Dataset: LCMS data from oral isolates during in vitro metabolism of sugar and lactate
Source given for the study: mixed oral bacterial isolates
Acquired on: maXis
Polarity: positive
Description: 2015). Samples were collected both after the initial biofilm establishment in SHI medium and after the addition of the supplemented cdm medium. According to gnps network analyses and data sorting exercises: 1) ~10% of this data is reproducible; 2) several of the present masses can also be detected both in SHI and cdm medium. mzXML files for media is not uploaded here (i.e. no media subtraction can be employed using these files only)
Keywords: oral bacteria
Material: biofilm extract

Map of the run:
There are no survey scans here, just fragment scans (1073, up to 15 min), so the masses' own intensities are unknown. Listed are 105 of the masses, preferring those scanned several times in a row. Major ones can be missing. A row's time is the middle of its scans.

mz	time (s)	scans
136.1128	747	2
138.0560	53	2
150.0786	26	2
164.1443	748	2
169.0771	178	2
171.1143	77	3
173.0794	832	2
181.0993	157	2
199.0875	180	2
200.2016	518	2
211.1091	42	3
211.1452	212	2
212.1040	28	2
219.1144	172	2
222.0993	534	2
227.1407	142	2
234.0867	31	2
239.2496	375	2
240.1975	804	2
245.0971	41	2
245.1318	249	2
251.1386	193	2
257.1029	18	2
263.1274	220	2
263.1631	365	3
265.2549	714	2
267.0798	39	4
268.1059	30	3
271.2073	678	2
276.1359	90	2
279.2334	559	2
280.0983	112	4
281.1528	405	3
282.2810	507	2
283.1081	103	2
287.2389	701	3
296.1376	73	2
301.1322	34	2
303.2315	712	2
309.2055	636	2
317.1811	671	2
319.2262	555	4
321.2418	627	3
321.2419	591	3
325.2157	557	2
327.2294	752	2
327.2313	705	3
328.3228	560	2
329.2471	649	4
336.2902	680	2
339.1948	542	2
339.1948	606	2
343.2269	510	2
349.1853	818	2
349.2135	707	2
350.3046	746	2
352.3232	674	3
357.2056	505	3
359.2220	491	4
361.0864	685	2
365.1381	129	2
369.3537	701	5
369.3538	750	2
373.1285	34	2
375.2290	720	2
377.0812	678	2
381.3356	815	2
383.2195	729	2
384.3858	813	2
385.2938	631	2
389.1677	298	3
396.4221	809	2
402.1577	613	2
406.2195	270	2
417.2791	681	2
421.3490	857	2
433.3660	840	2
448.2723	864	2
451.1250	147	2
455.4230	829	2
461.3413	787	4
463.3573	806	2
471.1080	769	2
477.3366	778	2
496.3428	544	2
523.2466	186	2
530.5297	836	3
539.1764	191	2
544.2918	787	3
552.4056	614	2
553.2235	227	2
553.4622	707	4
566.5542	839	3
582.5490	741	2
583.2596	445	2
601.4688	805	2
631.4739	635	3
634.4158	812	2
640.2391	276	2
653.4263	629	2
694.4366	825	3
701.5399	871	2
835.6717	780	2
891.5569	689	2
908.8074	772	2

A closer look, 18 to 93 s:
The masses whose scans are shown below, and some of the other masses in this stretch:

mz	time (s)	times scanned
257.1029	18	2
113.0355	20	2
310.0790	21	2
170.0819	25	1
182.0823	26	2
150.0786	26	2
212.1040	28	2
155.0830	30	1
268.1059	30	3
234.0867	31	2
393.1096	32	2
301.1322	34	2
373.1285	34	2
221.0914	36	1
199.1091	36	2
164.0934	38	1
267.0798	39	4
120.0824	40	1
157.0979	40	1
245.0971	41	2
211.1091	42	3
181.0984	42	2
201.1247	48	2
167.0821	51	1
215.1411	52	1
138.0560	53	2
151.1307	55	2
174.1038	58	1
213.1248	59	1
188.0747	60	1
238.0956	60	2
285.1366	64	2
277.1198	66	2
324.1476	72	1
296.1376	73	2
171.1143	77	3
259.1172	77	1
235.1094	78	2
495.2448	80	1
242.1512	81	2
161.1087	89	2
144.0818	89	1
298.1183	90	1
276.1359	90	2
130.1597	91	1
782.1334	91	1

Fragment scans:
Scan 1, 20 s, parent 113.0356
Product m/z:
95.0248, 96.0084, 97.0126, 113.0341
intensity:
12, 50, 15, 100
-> C4H5N2O2+; most likely C4H4N2O2 as [M+H]+. No structure assigned. Estimated probability 0.98.
Peak formulas, by exact mass:
- m/z 95.0248 C4H3N2O+ loss of H2O
- m/z 96.0084 C4H2NO2+ loss of NH3
- m/z 113.0341 C4H5N2O2+ precursor
Ranked candidates for C4H4N2O2 [M+H]+:
- Uracil, O=c1cc[nH]c(=O)[nH]1, p=0.28
- 2-amino-3-hydroxy-4-iminocyclobut-2-en-1-one, N=c1c(O)c(N)c1=O, p=0.04
- other, p=0.68

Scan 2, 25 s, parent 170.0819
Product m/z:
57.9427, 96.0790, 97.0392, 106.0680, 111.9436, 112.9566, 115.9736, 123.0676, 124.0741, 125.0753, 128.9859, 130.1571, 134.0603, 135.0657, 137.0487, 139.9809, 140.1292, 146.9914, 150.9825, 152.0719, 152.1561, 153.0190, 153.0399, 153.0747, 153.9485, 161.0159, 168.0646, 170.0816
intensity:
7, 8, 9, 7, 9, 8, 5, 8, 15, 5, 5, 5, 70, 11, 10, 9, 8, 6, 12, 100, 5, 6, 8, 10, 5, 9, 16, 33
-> C8H12NO3+; most likely C8H11NO3 as [M+H]+. No structure assigned. Estimated probability 0.91.
Peak formulas, by exact mass:
- m/z 96.0790 C6H10N+ loss of C2H2O3
- m/z 124.0741 C7H10NO+ loss of CH2O2
- m/z 134.0603 C8H8NO+ loss of 2 H2O
- m/z 152.0719 C8H10NO2+ loss of H2O
- m/z 170.0816 C8H12NO3+ precursor
Ranked candidates for C8H11NO3 [M+H]+:
- pyridoxine, Cc1ncc(CO)c(CO)c1O, p=0.25
- 2,5-bis(hydroxymethyl)-4-methylpyridin-3-ol, Cc1c(CO)cnc(CO)c1O, p=0.07
- 1-(2-hydroxyethyl)-2H-pyridine-5-carboxylic acid, O=C(O)C1=CN(CCO)CC=C1, p=0.04
- other, p=0.64

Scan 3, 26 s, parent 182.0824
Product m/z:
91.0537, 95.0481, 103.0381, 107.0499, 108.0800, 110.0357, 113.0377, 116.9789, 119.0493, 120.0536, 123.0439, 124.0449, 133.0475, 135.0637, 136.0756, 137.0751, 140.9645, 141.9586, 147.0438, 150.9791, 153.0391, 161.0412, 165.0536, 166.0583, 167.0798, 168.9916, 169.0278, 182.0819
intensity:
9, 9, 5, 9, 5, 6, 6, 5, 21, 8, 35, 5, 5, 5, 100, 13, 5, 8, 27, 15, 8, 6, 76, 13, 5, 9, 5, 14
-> The ion is best explained as C9H12NO3+.
Peak formulas, by exact mass:
- m/z 91.0537 C7H7+ loss of C2H5NO3
- m/z 95.0481 C6H7O+ loss of C3H5NO2
- m/z 103.0381 C4H7O3+ loss of C5H5N
- m/z 107.0499 C7H7O+ loss of C2H5NO2
- m/z 108.0800 C7H10N+ loss of C2H2O3
- m/z 119.0493 C8H7O+ loss of CH5NO2
- m/z 123.0439 C7H7O2+ loss of C2H5NO
- m/z 136.0756 C8H10NO+ loss of CH2O2
- m/z 147.0438 C9H7O2+ loss of H2O + NH3
- m/z 165.0536 C9H9O3+ loss of NH3
- m/z 182.0819 C9H12NO3+ precursor

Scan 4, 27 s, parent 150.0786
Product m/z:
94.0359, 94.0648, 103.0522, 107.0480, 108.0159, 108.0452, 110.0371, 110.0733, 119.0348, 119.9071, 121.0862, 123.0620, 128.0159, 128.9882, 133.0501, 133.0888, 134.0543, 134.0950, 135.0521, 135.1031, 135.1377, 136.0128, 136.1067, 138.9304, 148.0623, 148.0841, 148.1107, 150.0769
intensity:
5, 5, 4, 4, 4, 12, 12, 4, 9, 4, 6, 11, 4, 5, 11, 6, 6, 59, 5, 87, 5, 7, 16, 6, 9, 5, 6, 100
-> Neutral losses: NH3 to 133.0501, CH5N to 119.0348.

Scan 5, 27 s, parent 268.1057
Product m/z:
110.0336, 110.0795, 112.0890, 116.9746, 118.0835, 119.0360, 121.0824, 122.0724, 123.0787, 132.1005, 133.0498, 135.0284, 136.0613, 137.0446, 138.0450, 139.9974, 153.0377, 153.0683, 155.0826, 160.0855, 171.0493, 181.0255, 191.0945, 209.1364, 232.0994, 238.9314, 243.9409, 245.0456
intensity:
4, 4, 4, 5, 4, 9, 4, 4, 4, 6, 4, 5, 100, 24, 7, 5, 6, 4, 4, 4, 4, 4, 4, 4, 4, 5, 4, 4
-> C10H14N5O4+; most likely C10H13N5O4 as [M+H]+. No structure assigned. Estimated probability 0.91. Likely class: Purine nucleosides.
Peak formulas, by exact mass:
- m/z 110.0336 C4H4N3O+
- m/z 119.0360 C5H3N4+
- m/z 135.0284 C5H3N4O+
- m/z 136.0613 C5H6N5+
- m/z 137.0446 C5H5N4O+
- m/z 155.0826 C7H11N2O2+
- m/z 171.0493 C5H7N4O3+ loss of C5H7NO
- m/z 181.0255 C7H5N2O4+ loss of C3H9N3
- m/z 191.0945 C9H11N4O+ loss of CH3NO3
Ranked candidates for C10H13N5O4 [M+H]+:
- Adenosine, Nc1ncnc2c1ncn2C1OC(CO)C(O)C1O, p=0.14
- 2-(6-aminopurin-9-yl)-5-methoxyoxolane-3,4-diol, COC1OC(n2cnc3c(N)ncnc32)C(O)C1O, p=0.07
- 2-(hydroxymethyl)-5-(2-imino-1H-purin-9-yl)oxolane-3,4-diol, N=c1nc2c(c[nH]1)ncn2C1OC(CO)C(O)C1O, p=0.03
- other, p=0.76

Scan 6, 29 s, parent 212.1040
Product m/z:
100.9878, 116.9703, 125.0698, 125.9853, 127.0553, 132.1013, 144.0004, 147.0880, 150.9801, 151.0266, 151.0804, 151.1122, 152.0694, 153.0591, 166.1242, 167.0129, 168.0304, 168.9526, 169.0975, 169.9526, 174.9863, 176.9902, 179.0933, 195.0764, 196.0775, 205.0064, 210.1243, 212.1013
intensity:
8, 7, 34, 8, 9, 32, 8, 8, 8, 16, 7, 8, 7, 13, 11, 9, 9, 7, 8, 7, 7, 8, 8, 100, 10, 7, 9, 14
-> Ion formula probably C9H14N3O3+. May be an in-source fragment. Estimated probability 0.61.
Peak formulas, by exact mass:
- m/z 125.0698 C6H9N2O+ loss of C3H5NO2
- m/z 152.0694 C8H10NO2+ loss of CH4N2O
- m/z 169.0975 C8H13N2O2+ loss of HNCO
- m/z 195.0764 C9H11N2O3+ loss of NH3
- m/z 212.1013 C9H14N3O3+ precursor

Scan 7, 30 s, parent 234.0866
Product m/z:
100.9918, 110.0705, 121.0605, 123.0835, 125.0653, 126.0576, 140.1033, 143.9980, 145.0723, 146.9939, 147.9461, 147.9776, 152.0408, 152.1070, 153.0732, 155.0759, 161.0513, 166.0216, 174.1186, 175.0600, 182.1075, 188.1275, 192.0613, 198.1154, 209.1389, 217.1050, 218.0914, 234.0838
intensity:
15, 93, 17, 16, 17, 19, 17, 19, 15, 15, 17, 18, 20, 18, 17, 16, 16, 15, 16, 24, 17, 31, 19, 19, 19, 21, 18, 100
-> Ion formula probably C9H13N3NaO3+. Another ion of the same compound would help confirm this. Much of the strong signal is not assigned to this ion.

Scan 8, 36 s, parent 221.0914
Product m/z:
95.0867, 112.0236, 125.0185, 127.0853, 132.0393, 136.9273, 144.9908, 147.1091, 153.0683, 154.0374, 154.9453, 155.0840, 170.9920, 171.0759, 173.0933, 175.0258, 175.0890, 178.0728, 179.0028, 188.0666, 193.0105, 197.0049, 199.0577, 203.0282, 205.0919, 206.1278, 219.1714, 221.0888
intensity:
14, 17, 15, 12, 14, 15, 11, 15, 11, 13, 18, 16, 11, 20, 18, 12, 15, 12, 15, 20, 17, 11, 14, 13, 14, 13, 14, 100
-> Composition C9H14N2NaO3+; not identified further. Another ion of the same compound would help confirm this.

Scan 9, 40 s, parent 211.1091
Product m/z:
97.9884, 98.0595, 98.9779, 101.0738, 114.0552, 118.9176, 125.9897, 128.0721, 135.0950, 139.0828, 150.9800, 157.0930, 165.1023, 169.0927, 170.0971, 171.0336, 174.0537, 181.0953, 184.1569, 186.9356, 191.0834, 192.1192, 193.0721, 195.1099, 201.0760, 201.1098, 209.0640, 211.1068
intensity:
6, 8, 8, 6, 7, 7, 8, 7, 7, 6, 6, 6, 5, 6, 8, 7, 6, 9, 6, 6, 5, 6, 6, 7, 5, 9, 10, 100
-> Ion formula probably C10H15N2O3+. Another ion of the same compound would help confirm this.

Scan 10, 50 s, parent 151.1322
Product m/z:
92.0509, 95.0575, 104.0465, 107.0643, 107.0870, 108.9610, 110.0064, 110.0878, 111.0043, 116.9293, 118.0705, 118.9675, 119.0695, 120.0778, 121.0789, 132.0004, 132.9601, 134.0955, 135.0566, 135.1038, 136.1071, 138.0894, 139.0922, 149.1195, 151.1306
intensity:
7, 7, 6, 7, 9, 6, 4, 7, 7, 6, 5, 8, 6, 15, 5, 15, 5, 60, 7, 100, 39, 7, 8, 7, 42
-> Unknown.

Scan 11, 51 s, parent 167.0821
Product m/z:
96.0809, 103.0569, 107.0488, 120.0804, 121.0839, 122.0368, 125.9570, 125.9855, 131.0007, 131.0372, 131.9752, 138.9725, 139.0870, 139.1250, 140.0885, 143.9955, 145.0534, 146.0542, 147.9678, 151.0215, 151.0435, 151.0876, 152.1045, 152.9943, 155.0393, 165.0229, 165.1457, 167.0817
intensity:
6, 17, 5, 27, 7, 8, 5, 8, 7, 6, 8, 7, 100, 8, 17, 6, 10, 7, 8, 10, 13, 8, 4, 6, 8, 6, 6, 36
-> Ion formula probably C8H11N2O2+. Estimated probability 0.60.
Peak formulas, by exact mass:
- m/z 96.0809 C6H10N+ loss of C2HNO2
- m/z 107.0488 C7H7O+ loss of CH4N2O
- m/z 139.0870 C7H11N2O+ loss of CO
- m/z 167.0817 C8H11N2O2+ precursor

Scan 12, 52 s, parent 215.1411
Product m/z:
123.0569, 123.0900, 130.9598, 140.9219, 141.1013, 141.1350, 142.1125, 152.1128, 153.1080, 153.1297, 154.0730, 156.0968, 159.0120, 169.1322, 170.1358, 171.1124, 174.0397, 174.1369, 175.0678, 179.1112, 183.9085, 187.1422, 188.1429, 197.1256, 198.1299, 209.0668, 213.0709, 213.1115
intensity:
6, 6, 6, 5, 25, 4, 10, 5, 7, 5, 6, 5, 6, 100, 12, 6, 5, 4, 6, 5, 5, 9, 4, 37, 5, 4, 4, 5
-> Ion formula probably C10H19N2O3+. Estimated probability 0.63.
Peak formulas, by exact mass:
- m/z 123.0900 C7H11N2+ loss of C3H8O3
- m/z 141.1013 C7H13N2O+ loss of C3H6O2
- m/z 169.1322 C9H17N2O+ loss of CH2O2
- m/z 171.1124 C8H15N2O2+ loss of C2H4O
- m/z 187.1422 C9H19N2O2+ loss of CO

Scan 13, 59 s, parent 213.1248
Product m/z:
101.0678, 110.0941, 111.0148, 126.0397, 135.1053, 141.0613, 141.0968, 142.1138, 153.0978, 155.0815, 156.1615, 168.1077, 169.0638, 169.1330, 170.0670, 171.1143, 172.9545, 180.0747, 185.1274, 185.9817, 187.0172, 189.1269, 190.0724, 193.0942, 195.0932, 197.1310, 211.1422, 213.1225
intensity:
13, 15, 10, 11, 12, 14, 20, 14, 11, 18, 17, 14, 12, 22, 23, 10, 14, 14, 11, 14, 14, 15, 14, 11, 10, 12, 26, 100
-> Ion formula probably C10H17N2O3+. Another ion of the same compound would help confirm this. Much of the strong signal is not assigned to this ion.

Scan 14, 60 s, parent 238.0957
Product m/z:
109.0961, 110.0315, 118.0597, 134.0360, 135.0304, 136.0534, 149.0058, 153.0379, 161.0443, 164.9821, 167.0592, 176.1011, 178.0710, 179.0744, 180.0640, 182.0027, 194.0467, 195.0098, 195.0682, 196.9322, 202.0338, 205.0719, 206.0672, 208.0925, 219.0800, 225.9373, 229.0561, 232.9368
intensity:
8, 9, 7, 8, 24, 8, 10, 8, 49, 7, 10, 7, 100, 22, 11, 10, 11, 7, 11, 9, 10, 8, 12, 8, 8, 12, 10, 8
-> Neutral losses: CH4O to 206.0672.

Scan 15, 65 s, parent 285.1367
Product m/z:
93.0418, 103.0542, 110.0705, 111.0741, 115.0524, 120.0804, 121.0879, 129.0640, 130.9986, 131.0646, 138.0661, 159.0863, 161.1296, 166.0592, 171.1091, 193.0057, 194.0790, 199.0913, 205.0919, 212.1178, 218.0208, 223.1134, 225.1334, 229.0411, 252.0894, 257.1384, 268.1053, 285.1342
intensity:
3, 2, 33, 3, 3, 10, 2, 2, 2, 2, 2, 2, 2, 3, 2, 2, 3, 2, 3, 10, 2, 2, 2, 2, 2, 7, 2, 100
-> Composition C15H17N4O2+; not identified further. Estimated probability 1.00.
Peak formulas, by exact mass:
- m/z 103.0542 C8H7+
- m/z 110.0705 C5H8N3+
- m/z 115.0524 C9H7+
- m/z 120.0804 C8H10N+
- m/z 129.0640 C5H9N2O2+
- m/z 138.0661 C6H8N3O+
- m/z 159.0863 C5H11N4O2+
- m/z 166.0592 C7H8N3O2+
- m/z 212.1178 C13H14N3+ loss of C2H3NO2
- m/z 257.1384 C14H17N4O+ loss of CO
- m/z 268.1053 C15H14N3O2+ loss of NH3
- m/z 285.1342 C15H17N4O2+ precursor
Ranked candidates:
- CYCLO(-HIS-PHE), O=C1NC(Cc2cnc[nH]2)C(=O)NC1Cc1ccccc1 as [M+H]+, p=0.49
- Phe-his, NC(Cc1ccccc1)C(=O)NC(Cc1cnc[nH]1)C(=O)O as [M+H-H2O]+, p=0.14
- other, p=0.37

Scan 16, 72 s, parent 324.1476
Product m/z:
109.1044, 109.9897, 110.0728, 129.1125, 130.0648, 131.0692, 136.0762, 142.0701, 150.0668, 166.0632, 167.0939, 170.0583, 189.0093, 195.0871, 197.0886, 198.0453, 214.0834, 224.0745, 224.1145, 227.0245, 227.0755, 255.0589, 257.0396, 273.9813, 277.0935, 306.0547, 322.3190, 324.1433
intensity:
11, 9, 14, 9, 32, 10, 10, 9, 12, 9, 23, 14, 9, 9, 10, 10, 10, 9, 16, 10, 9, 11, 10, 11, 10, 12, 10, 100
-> No confident match or formula.

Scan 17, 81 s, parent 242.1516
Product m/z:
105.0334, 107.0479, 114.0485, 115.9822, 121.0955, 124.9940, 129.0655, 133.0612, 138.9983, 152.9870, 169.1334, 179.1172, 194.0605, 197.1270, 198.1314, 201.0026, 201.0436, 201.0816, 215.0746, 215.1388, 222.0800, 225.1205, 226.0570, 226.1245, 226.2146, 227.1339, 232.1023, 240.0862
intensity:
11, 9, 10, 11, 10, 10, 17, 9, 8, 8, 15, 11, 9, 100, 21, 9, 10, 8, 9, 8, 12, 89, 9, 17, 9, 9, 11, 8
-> Ranked ion formulas (unconfirmed): C11H20N3O3+ 0.19. Neutral losses: CH3NO to 197.1270. Low-mass fragments fit 121.0955 C4H13N2O2+.

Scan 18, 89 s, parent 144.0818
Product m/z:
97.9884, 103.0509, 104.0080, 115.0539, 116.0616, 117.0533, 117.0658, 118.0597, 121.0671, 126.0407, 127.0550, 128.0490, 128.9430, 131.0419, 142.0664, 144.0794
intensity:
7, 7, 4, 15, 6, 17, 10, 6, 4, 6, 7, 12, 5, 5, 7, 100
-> Composition C10H10N+; not identified further.

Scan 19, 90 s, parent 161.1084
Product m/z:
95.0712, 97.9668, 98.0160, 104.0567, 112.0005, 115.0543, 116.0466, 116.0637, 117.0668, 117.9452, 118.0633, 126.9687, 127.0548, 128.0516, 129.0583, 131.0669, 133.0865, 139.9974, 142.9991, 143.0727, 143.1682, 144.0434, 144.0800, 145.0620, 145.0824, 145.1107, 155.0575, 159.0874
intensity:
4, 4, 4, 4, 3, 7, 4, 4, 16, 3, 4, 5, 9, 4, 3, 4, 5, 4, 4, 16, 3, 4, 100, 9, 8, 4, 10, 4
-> Likely Tryptamine, NCCc1c[nH]c2ccccc12 (C10H12N2, [M+H]+). Estimated probability 0.79. Likely class: Indoles and derivatives.
Peak formulas, by exact mass:
- m/z 115.0543 C9H7+ loss of CH6N2
- m/z 118.0633 C8H8N+ loss of C2H5N
- m/z 144.0800 C10H10N+ loss of NH3
Ranked candidates for C10H12N2 [M+H]+:
- Tryptamine, NCCc1c[nH]c2ccccc12, p=0.79
- other, p=0.21

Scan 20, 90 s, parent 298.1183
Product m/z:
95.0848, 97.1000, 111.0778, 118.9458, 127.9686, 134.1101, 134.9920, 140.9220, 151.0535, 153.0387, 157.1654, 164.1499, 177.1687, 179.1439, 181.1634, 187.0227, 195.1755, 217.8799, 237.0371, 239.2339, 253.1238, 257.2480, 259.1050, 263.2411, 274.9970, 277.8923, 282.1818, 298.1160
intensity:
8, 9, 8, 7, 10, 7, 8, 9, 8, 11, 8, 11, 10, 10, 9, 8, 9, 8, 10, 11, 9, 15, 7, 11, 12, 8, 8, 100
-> Composition C14H17N3NaO3+; not identified further. Another ion of the same compound would help confirm this.

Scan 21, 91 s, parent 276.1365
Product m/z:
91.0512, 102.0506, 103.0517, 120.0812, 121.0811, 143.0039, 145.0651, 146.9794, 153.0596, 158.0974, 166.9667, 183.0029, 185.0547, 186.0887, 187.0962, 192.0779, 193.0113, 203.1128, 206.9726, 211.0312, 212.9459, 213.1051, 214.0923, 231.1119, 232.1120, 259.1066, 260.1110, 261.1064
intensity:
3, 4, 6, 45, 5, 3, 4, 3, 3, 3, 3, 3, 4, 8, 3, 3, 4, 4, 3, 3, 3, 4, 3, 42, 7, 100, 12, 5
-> [M+H]+ of C14H17N3O3; a weak lead is Cyclo(S-Phe-S-Gln), NC(=O)CCC1NC(=O)C(Cc2ccccc2)NC1=O or something close to it. Estimated probability 0.61. Likely class: Carboxylic acids and derivatives.
Peak formulas, by exact mass:
- m/z 103.0517 C3H7N2O2+
- m/z 120.0812 C8H10N+
- m/z 186.0887 C7H12N3O3+ loss of C7H6
- m/z 231.1119 C13H15N2O2+ loss of CH3NO
- m/z 259.1066 C14H15N2O3+ loss of NH3

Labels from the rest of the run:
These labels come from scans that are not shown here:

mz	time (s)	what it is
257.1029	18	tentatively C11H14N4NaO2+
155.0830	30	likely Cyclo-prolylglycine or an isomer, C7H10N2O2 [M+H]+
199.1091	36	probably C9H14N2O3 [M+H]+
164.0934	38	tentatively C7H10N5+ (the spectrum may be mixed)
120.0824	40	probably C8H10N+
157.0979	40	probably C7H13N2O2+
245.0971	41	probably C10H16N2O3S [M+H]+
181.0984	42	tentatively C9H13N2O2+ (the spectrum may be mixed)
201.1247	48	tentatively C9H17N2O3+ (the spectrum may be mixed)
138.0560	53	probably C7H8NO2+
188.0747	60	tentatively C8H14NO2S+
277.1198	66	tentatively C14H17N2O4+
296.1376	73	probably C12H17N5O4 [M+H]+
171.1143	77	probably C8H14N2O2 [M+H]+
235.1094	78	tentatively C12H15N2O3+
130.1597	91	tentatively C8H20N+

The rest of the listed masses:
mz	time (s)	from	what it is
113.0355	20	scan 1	probably C4H4N2O2 [M+H]+
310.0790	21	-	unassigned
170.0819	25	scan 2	probably C8H11NO3 [M+H]+
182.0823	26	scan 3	C9H12NO3+
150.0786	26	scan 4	unassigned
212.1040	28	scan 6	tentatively C9H14N3O3+
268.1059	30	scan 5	probably C10H13N5O4 [M+H]+
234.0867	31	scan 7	tentatively C9H13N3NaO3+ (the spectrum may be mixed)
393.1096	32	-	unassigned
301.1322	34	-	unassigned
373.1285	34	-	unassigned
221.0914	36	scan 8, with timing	probably [M+Na]+ of the molecule that gives 199.1091 (C9H14N2O3)
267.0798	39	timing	probably [M+Na]+ of the molecule that gives 245.0971 (C10H16N2O3S)
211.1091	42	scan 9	tentatively C10H15N2O3+
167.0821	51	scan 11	tentatively C8H11N2O2+
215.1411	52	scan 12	tentatively C10H19N2O3+
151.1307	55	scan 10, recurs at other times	unassigned (perhaps background, or a peak's tail)
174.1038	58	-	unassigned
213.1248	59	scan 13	tentatively C10H17N2O3+ (the spectrum may be mixed)
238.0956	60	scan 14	unassigned
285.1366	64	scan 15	C15H17N4O2+
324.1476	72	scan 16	unassigned
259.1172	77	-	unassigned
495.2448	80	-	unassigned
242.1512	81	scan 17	unassigned
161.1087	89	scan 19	likely Tryptamine, C10H12N2 [M+H]+
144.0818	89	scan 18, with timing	probably [M+H-NH3]+ of the molecule that gives 161.1087 (likely Tryptamine)
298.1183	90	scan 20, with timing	probably [M+Na]+ of the molecule that gives 276.1359 (tentatively Cyclo(S-Phe-S-Gln) or an isomer)
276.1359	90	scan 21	tentatively Cyclo(S-Phe-S-Gln) or an isomer, C14H17N3O3 [M+H]+
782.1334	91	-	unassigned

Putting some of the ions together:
- At 36 s, 2 masses probably come from one molecule, C9H14N2O3: 199.1091 [M+H]+ and 221.0914 [M+Na]+.
- At 41 s, 2 masses probably come from one molecule, C10H16N2O3S: 245.0971 [M+H]+ and 267.0798 [M+Na]+.
- At 89 s, 2 masses probably come from one molecule, likely Tryptamine (C10H12N2): 161.1087 [M+H]+ and 144.0818 [M+H-NH3]+.
- At 90 s, 2 masses probably come from one molecule, tentatively Cyclo(S-Phe-S-Gln) or an isomer (C14H17N3O3): 276.1359 [M+H]+ and 298.1183 [M+Na]+.